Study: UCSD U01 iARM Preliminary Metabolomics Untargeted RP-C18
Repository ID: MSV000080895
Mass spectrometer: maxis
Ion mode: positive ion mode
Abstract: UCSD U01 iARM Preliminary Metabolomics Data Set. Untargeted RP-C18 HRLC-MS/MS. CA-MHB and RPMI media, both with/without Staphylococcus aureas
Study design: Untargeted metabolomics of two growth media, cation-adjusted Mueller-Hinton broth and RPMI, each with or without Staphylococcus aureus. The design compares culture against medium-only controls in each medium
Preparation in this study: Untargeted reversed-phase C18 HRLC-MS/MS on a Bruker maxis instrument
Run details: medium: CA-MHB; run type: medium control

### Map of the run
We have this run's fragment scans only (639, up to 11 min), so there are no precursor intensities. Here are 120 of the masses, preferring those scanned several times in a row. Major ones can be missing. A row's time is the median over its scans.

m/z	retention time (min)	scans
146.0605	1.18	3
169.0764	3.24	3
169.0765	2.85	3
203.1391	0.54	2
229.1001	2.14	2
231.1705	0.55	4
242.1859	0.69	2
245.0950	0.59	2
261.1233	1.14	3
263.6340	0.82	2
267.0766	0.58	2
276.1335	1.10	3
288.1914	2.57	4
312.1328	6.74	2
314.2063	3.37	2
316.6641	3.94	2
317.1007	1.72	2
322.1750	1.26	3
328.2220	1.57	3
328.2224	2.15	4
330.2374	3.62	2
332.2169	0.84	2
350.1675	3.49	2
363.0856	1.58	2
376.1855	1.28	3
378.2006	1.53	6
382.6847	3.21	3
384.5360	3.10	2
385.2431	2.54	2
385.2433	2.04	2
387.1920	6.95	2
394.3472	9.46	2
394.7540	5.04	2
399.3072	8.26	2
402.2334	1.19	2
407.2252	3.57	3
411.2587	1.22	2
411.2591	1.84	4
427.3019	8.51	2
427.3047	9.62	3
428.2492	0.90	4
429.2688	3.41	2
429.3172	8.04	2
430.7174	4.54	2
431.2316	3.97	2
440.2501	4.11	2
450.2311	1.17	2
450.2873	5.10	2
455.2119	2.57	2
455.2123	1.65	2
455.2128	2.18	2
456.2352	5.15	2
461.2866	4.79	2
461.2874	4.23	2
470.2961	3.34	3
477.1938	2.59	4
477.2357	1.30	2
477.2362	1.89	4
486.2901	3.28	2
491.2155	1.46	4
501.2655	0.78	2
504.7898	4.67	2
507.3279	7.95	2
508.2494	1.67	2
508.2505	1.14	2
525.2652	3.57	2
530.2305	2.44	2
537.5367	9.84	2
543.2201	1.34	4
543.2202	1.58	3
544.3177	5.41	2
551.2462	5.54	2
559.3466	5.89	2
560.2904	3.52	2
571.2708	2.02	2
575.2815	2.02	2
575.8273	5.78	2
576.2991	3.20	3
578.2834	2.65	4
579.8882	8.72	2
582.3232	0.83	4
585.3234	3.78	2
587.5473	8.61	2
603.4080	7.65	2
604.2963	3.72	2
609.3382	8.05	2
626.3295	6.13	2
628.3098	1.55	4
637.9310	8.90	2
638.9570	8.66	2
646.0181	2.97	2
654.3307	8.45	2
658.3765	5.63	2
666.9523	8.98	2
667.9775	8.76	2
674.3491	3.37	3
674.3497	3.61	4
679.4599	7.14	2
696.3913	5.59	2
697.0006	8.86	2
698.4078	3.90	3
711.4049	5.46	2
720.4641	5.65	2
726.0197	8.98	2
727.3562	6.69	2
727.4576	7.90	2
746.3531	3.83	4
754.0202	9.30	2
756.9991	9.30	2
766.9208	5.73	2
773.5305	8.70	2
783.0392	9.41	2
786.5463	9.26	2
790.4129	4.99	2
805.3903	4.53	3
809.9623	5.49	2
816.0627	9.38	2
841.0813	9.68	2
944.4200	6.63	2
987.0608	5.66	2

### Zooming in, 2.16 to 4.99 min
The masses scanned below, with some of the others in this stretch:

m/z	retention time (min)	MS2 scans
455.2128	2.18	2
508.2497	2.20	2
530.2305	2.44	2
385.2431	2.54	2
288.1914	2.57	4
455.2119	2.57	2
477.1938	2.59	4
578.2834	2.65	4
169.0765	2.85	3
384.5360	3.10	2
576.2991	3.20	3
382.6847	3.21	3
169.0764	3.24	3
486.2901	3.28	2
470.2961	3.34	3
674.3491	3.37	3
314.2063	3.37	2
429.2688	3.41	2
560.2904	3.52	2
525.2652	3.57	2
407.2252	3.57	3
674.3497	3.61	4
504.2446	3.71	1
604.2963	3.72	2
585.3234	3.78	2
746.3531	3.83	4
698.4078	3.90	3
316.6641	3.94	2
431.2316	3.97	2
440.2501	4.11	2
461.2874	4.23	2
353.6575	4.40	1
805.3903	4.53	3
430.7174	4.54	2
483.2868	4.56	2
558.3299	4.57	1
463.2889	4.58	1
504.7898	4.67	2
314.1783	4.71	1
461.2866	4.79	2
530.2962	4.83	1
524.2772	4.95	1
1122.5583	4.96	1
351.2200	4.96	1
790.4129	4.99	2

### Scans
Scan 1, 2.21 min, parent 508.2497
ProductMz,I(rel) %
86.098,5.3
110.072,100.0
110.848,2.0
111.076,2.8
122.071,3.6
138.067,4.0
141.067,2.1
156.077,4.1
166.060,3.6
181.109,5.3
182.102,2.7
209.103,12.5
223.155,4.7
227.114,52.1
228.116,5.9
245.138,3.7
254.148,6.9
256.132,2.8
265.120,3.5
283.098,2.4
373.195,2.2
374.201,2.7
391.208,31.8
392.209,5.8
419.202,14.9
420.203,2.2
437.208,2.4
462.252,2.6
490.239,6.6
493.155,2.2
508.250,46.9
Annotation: C22H34N7O7+; most likely C22H33N7O7 as [M+H]+. No structure assigned. Confidence 0.91.
Peak formulas, by exact mass: 86.098 C5H12N+ | 110.072 C5H8N3+ | 156.077 C6H10N3O2+ | 254.148 C7H20N5O5+ | 391.208 C18H27N6O4+ | 419.202 C19H27N6O5+ | 490.239 C22H32N7O6+ | 508.250 precursor
Possible structures for C22H33N7O7 [M+H]+ (probability): CCC(C)C(NC(=O)CNC(=O)C1CCC(=O)N1)C(=O)NC(Cc1cnc[nH]1)C(=O)NC(C)C(=O)O (in silico) (0.21) | none of these (0.79)

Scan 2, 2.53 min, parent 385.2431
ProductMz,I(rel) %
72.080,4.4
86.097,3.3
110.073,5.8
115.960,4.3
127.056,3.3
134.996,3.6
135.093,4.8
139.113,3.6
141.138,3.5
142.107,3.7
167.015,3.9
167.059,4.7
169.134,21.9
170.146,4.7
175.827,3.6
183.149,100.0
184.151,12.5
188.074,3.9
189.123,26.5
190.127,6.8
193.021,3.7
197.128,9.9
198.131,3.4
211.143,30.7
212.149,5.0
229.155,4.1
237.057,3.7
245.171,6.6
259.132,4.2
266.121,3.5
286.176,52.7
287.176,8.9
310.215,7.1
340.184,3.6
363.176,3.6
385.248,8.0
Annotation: C18H33N4O5+; most likely C18H32N4O5 as [M+H]+. No structure assigned. Confidence 0.96.
Peak formulas, by exact mass: 72.080 C4H10N+ | 135.093 C8H11N2+ | 169.134 C9H17N2O+ | 183.149 C10H19N2O+ | 189.123 C8H17N2O3+ | 197.128 C10H17N2O2+ | 229.155 C11H21N2O3+ | 286.176 C13H24N3O4+ | 310.215 C16H28N3O3+ | 385.248 precursor
Possible structures for C18H32N4O5 [M+H]+ (probability): CC(C)CC(NC(=O)C1CCCN1C(=O)C(N)C(C)C)C(=O)NCC(=O)O (in silico) (0.17) | CCC(C)C(NC(=O)C1CCCN1C(=O)C(N)C(C)C)C(=O)NCC(=O)O (in silico) (0.05) | none of these (0.78)

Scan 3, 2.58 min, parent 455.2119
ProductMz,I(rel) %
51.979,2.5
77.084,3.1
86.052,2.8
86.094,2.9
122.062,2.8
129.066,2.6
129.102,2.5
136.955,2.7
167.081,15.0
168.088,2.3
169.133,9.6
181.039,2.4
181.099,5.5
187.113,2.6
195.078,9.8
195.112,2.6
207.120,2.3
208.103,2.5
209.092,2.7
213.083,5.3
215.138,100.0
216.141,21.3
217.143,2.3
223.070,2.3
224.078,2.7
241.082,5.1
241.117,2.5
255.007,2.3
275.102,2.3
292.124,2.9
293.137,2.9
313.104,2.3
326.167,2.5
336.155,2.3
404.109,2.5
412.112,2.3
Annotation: Composition C20H31N4O8+; not identified further. Confidence 0.96.
Peak formulas, by exact mass: 167.081 C8H11N2O2+ | 169.133 C9H17N2O+ | 181.099 C9H13N2O2+ | 195.078 C9H11N2O3+ | 213.083 C4H13N4O6+ | 215.138 C10H19N2O3+ | 241.082 C10H13N2O5+
Possible structures for C20H32N4O9 [M+H-H2O]+ (probability): CC(C)C(NC(=O)C1CCCN1C(=O)C(CCC(=O)O)NC(=O)C(N)CCC(=O)O)C(=O)O (in silico) (0.21) | none of these (0.79)

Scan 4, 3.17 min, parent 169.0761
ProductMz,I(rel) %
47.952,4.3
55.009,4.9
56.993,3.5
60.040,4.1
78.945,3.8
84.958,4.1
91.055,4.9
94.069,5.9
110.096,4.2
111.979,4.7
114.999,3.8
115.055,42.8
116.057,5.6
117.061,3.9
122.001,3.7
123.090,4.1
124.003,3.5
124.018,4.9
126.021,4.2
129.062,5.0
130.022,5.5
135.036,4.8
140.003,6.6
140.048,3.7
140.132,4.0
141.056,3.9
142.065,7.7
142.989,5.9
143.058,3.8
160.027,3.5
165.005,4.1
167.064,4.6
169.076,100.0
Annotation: C11H9N2+; most likely C11H8N2 as [M+H]+. No structure assigned. Confidence 0.95.
Peak formulas, by exact mass: 91.055 C7H7+ | 115.055 C9H7+ | 140.048 C10H6N+ | 142.065 C10H8N+ | 169.076 precursor

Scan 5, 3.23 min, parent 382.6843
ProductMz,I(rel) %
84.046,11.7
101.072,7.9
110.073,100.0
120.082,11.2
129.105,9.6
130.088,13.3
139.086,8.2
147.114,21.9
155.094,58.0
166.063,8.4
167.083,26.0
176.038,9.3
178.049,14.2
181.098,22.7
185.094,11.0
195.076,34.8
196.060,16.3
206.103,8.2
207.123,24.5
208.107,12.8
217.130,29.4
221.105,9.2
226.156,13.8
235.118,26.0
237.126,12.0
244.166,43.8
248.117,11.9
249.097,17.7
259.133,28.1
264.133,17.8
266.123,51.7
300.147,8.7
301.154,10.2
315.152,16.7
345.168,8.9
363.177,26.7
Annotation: By mass alone: 129.105 C6H13N2O+, 101.072 C4H9N2O+, 84.046 C4H6NO+. No confident formula. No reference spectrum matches.

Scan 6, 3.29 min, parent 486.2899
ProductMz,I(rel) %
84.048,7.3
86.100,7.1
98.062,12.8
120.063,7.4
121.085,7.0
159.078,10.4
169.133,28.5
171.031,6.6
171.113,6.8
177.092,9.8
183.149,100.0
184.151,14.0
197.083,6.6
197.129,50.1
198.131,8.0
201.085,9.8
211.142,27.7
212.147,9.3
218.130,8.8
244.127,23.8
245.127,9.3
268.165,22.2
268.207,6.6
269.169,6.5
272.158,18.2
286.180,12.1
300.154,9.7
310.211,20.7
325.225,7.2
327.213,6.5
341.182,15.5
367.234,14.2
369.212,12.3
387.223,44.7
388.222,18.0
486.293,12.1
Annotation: C22H40N5O7+; most likely C22H39N5O7 as [M+H]+. No structure assigned. Confidence 0.94.
Peak formulas, by exact mass: 159.078 C6H11N2O3+ | 169.133 C9H17N2O+ | 171.113 C8H15N2O2+ | 177.092 C11H13O2+ | 183.149 C10H19N2O+ | 197.129 C10H17N2O2+ | 211.142 C6H19N4O4+ | 218.130 C12H16N3O+ | 268.207 C19H26N+ | 272.158 C7H22N5O6+ | 286.180 C13H24N3O4+ | 327.213 C13H31N2O7+ | 341.182 C15H25N4O5+ | 367.234 C18H31N4O4+ | 369.212 C17H29N4O5+ | 387.223 C17H31N4O6+ | 486.293 precursor

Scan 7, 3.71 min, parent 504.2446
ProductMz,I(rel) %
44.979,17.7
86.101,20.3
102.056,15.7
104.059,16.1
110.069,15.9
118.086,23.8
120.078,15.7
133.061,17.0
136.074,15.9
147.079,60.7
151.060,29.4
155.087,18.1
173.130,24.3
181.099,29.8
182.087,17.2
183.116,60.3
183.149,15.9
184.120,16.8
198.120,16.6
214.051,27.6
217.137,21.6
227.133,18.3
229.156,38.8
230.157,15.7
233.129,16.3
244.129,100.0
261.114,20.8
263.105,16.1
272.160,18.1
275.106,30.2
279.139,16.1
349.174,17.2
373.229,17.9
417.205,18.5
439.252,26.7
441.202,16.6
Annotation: By mass alone: 118.086 C5H12NO2+, 102.056 C4H8NO2+. No confident formula. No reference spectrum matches.

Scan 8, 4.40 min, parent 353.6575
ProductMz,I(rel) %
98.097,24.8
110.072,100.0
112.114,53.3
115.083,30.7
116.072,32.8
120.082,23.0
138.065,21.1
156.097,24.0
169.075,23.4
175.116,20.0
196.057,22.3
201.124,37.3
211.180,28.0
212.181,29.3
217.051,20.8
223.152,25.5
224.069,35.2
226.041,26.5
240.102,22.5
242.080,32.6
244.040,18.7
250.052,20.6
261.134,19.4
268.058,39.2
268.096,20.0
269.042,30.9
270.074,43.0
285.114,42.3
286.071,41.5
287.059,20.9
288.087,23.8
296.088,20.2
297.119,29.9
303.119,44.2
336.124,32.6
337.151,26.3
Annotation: By mass alone: 116.072 C5H10NO2+, 112.114 C7H14N+, 98.097 C6H12N+. No confident formula. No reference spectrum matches.

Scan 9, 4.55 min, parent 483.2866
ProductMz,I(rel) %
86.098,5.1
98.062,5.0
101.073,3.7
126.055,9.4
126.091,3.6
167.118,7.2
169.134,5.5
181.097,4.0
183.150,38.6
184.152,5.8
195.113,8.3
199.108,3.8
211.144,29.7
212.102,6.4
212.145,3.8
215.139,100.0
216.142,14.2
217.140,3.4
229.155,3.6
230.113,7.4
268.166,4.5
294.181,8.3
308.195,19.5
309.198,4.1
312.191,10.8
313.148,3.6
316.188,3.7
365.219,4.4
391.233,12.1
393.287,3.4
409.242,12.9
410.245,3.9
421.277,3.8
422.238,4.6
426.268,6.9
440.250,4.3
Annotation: By mass alone: 98.062 C5H8NO+, 86.098 C5H12N+. No confident formula. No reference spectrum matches.

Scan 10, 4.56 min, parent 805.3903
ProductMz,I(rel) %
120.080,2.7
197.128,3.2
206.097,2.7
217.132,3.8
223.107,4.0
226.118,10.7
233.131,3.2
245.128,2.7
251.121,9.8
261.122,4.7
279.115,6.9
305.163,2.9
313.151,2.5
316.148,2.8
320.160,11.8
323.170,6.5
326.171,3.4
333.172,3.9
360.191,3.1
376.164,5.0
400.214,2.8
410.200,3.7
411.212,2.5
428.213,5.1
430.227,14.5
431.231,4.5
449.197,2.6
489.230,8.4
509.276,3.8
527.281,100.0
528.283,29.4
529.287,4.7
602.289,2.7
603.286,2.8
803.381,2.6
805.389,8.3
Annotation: C37H57N8O10S+; most likely C37H56N8O10S as [M+H]+. No structure assigned. Confidence 0.82.
Possible structures for C37H56N8O10S [M+H]+ (probability): CSCCC(N)C(=O)NC(Cc1ccccc1)C(=O)N1CCCC1C(=O)N1CCCC1C(=O)NC(CCC(N)=O)C(=O)NC(CO)C(=O)NC(C(=O)O)C(C)C (in silico) (0.21) | none of these (0.79)

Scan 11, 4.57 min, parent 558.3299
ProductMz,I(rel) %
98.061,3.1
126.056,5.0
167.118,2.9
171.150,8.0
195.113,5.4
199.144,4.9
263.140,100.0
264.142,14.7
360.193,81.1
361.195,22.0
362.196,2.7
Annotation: [M+H]+ of C29H43N5O6; probably CC(C)C(N)C(=O)NC(C(=O)N1CCCC1C(=O)N1CCCC1C(=O)NC(Cc1ccccc1)C(=O)O)C(C)C or a near isomer. Confidence 0.78.
Peak formulas, by exact mass: 126.056 C6H8NO2+ | 171.150 C9H19N2O+ | 195.113 C10H15N2O2+ | 199.144 C10H19N2O2+ | 263.140 C14H19N2O3+

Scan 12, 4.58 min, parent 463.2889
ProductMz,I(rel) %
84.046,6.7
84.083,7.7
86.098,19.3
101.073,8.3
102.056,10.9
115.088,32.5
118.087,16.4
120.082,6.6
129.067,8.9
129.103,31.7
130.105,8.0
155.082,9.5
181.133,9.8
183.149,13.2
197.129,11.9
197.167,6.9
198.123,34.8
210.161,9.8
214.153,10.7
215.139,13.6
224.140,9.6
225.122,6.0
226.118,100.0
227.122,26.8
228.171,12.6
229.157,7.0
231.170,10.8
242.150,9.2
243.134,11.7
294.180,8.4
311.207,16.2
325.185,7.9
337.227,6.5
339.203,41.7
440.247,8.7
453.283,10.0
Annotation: By mass alone: 118.087 C5H12NO2+, 115.088 C5H11N2O+, 102.056 C4H8NO2+, 101.073 C4H9N2O+, 86.098 C5H12N+, 84.083 C5H10N+, 84.046 C4H6NO+. Possible markers: 86.098 (leucine or isoleucine immonium). No confident formula. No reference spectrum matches.

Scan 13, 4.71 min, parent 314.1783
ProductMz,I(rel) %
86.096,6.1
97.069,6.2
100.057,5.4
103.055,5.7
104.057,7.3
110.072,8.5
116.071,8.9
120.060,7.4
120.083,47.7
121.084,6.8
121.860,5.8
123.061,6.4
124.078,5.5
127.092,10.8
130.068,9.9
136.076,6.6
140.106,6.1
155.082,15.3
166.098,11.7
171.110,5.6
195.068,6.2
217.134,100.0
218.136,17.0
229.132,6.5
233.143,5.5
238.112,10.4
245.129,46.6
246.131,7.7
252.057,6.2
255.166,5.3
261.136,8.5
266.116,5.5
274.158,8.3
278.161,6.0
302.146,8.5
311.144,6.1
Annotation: By mass alone: 124.078 C7H10NO+, 116.071 C5H10NO2+, 86.096 C5H12N+. No confident formula. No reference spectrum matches.

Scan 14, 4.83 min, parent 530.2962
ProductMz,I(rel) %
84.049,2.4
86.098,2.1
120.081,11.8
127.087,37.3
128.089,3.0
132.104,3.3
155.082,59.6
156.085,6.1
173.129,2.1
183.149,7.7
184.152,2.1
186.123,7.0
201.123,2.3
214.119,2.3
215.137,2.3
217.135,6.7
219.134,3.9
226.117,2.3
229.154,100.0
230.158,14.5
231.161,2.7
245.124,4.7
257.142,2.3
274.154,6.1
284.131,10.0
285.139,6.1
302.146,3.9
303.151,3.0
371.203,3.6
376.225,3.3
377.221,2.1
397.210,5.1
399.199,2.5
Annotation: [M+H]+ of C27H39N5O6; a weak lead is CCC(C)C(NC(=O)C1CCCN1C(=O)C(Cc1ccccc1)NC(=O)C1CCCN1C(=O)CN)C(=O)O or something close to it. Confidence 0.51.
Peak formulas, by exact mass: 120.081 C8H10N+ | 127.087 C6H11N2O+ | 155.082 C7H11N2O2+ | 183.149 C10H19N2O+ | 186.123 C8H16N3O2+ | 217.135 C13H17N2O+ | 229.154 C11H21N2O3+ | 245.124 C9H17N4O4+ | 284.131 C17H18NO3+ | 285.139 C20H17N2+
Possible structures for C27H39N5O6 [M+H]+ (probability): CCC(C)C(NC(=O)C1CCCN1C(=O)C(Cc1ccccc1)NC(=O)C1CCCN1C(=O)CN)C(=O)O (0.29) | CC(C)CC(NC(=O)C1CCCN1C(=O)C(Cc1ccccc1)NC(=O)C1CCCN1C(=O)CN)C(=O)O (0.17) | none of these (0.54)

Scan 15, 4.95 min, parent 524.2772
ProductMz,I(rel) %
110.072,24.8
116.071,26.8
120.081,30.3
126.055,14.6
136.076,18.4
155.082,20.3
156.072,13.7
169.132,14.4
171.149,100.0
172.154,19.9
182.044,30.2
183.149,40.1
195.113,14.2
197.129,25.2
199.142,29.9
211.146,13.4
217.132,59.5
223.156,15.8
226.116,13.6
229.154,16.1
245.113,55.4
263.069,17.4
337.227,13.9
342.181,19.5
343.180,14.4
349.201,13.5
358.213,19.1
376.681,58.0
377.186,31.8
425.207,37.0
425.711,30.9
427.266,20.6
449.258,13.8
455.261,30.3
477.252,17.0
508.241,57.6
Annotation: By mass alone: 116.071 C5H10NO2+. No confident formula. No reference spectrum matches.

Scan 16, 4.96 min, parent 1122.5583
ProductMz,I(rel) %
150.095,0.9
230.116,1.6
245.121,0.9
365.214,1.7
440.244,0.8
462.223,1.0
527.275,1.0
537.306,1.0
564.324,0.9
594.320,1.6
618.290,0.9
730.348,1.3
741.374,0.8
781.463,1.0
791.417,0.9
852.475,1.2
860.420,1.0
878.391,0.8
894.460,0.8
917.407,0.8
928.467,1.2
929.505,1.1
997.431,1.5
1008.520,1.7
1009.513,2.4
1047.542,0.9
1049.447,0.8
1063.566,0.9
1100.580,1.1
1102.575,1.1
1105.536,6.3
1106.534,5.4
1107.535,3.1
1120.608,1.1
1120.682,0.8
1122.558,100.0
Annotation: [M+Na]+ of C55H77N11O13; a weak lead is CCC(C)C(NC(=O)C1CCCN1C(=O)CNC(=O)C1CCCN1C(=O)C(Cc1ccccc1)NC(=O)C1CCCN1C(=O)C(Cc1ccc(O)cc1)NC(=O)C(N)C(C)C)C(=O)N1CCCC1C(=O)NC(CC(N)=O)C(=O)O or something close to it. Confidence 0.54. Likely class: Carboxylic acids and derivatives. Another ion of the same compound would help confirm this.
Peak formulas, by exact mass: 1063.566 C54H76N10NaO11+ | 1105.536 C55H74N10NaO13+ | 1106.534 C54H73N11NaO13+ | 1122.558 precursor

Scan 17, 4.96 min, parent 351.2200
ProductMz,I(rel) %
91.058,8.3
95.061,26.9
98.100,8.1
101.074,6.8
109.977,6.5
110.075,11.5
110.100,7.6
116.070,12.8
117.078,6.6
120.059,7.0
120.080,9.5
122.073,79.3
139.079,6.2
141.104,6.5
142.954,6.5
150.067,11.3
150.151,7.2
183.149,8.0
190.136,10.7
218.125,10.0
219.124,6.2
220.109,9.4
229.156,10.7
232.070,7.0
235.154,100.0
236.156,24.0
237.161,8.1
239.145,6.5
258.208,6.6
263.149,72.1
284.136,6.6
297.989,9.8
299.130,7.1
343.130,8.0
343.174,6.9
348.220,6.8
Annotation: By mass alone: 116.070 C5H10NO2+, 95.061 C5H7N2+. No confident formula. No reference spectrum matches.

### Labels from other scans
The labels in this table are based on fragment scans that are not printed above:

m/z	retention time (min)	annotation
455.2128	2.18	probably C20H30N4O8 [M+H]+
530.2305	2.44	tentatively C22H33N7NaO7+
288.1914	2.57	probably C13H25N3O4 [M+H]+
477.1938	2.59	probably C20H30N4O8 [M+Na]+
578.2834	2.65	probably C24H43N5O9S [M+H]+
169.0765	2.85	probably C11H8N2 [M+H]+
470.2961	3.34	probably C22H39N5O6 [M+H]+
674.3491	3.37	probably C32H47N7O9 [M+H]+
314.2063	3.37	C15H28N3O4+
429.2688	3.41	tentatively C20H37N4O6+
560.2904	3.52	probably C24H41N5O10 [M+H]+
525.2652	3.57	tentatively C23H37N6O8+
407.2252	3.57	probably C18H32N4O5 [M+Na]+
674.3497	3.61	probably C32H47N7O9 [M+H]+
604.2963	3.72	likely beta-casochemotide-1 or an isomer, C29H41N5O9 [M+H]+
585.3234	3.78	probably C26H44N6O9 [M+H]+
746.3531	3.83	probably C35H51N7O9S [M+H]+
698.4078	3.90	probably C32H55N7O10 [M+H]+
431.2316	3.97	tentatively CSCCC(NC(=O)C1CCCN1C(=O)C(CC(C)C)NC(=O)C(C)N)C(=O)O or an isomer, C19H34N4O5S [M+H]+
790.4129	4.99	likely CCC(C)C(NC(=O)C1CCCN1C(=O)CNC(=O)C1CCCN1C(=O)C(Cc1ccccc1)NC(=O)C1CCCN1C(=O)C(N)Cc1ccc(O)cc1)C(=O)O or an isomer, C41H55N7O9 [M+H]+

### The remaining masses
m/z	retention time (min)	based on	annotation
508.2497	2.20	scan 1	probably C22H33N7O7 [M+H]+
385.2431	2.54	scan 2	probably C18H32N4O5 [M+H]+
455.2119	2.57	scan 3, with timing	probably [M+H]+ of the molecule that gives 477.1938 (C20H30N4O8)
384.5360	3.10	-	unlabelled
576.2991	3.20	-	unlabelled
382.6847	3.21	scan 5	unlabelled
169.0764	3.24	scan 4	probably C11H8N2 [M+H]+
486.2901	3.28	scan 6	probably C22H39N5O7 [M+H]+
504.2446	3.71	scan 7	unlabelled
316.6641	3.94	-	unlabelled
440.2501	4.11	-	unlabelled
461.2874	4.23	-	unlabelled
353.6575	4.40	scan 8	unlabelled
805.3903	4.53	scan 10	probably C37H56N8O10S [M+H]+
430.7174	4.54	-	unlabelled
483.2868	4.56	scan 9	unlabelled
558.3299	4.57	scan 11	likely CC(C)C(N)C(=O)NC(C(=O)N1CCCC1C(=O)N1CCCC1C(=O)NC(Cc1ccccc1)C(=O)O)C(C)C or an isomer, C29H43N5O6 [M+H]+
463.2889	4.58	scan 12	unlabelled
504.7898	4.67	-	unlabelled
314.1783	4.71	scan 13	unlabelled
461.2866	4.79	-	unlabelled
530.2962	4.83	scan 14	tentatively CCC(C)C(NC(=O)C1CCCN1C(=O)C(Cc1ccccc1)NC(=O)C1CCCN1C(=O)CN)C(=O)O or an isomer, C27H39N5O6 [M+H]+
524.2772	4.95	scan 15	unlabelled
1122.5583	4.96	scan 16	tentatively CCC(C)C(NC(=O)C1CCCN1C(=O)CNC(=O)C1CCCN1C(=O)C(Cc1ccccc1)NC(=O)C1CCCN1C(=O)C(Cc1ccc(O)cc1)NC(=O)C(N)C(C)C)C(=O)N1CCCC1C(=O)NC(CC(N)=O)C(=O)O or an isomer, C55H77N11O13 [M+Na]+
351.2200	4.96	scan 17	unlabelled

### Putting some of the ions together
- At 2.59 min, 2 masses probably come from one molecule, C20H30N4O8: 477.1938 [M+Na]+ and 455.2119 [M+H]+.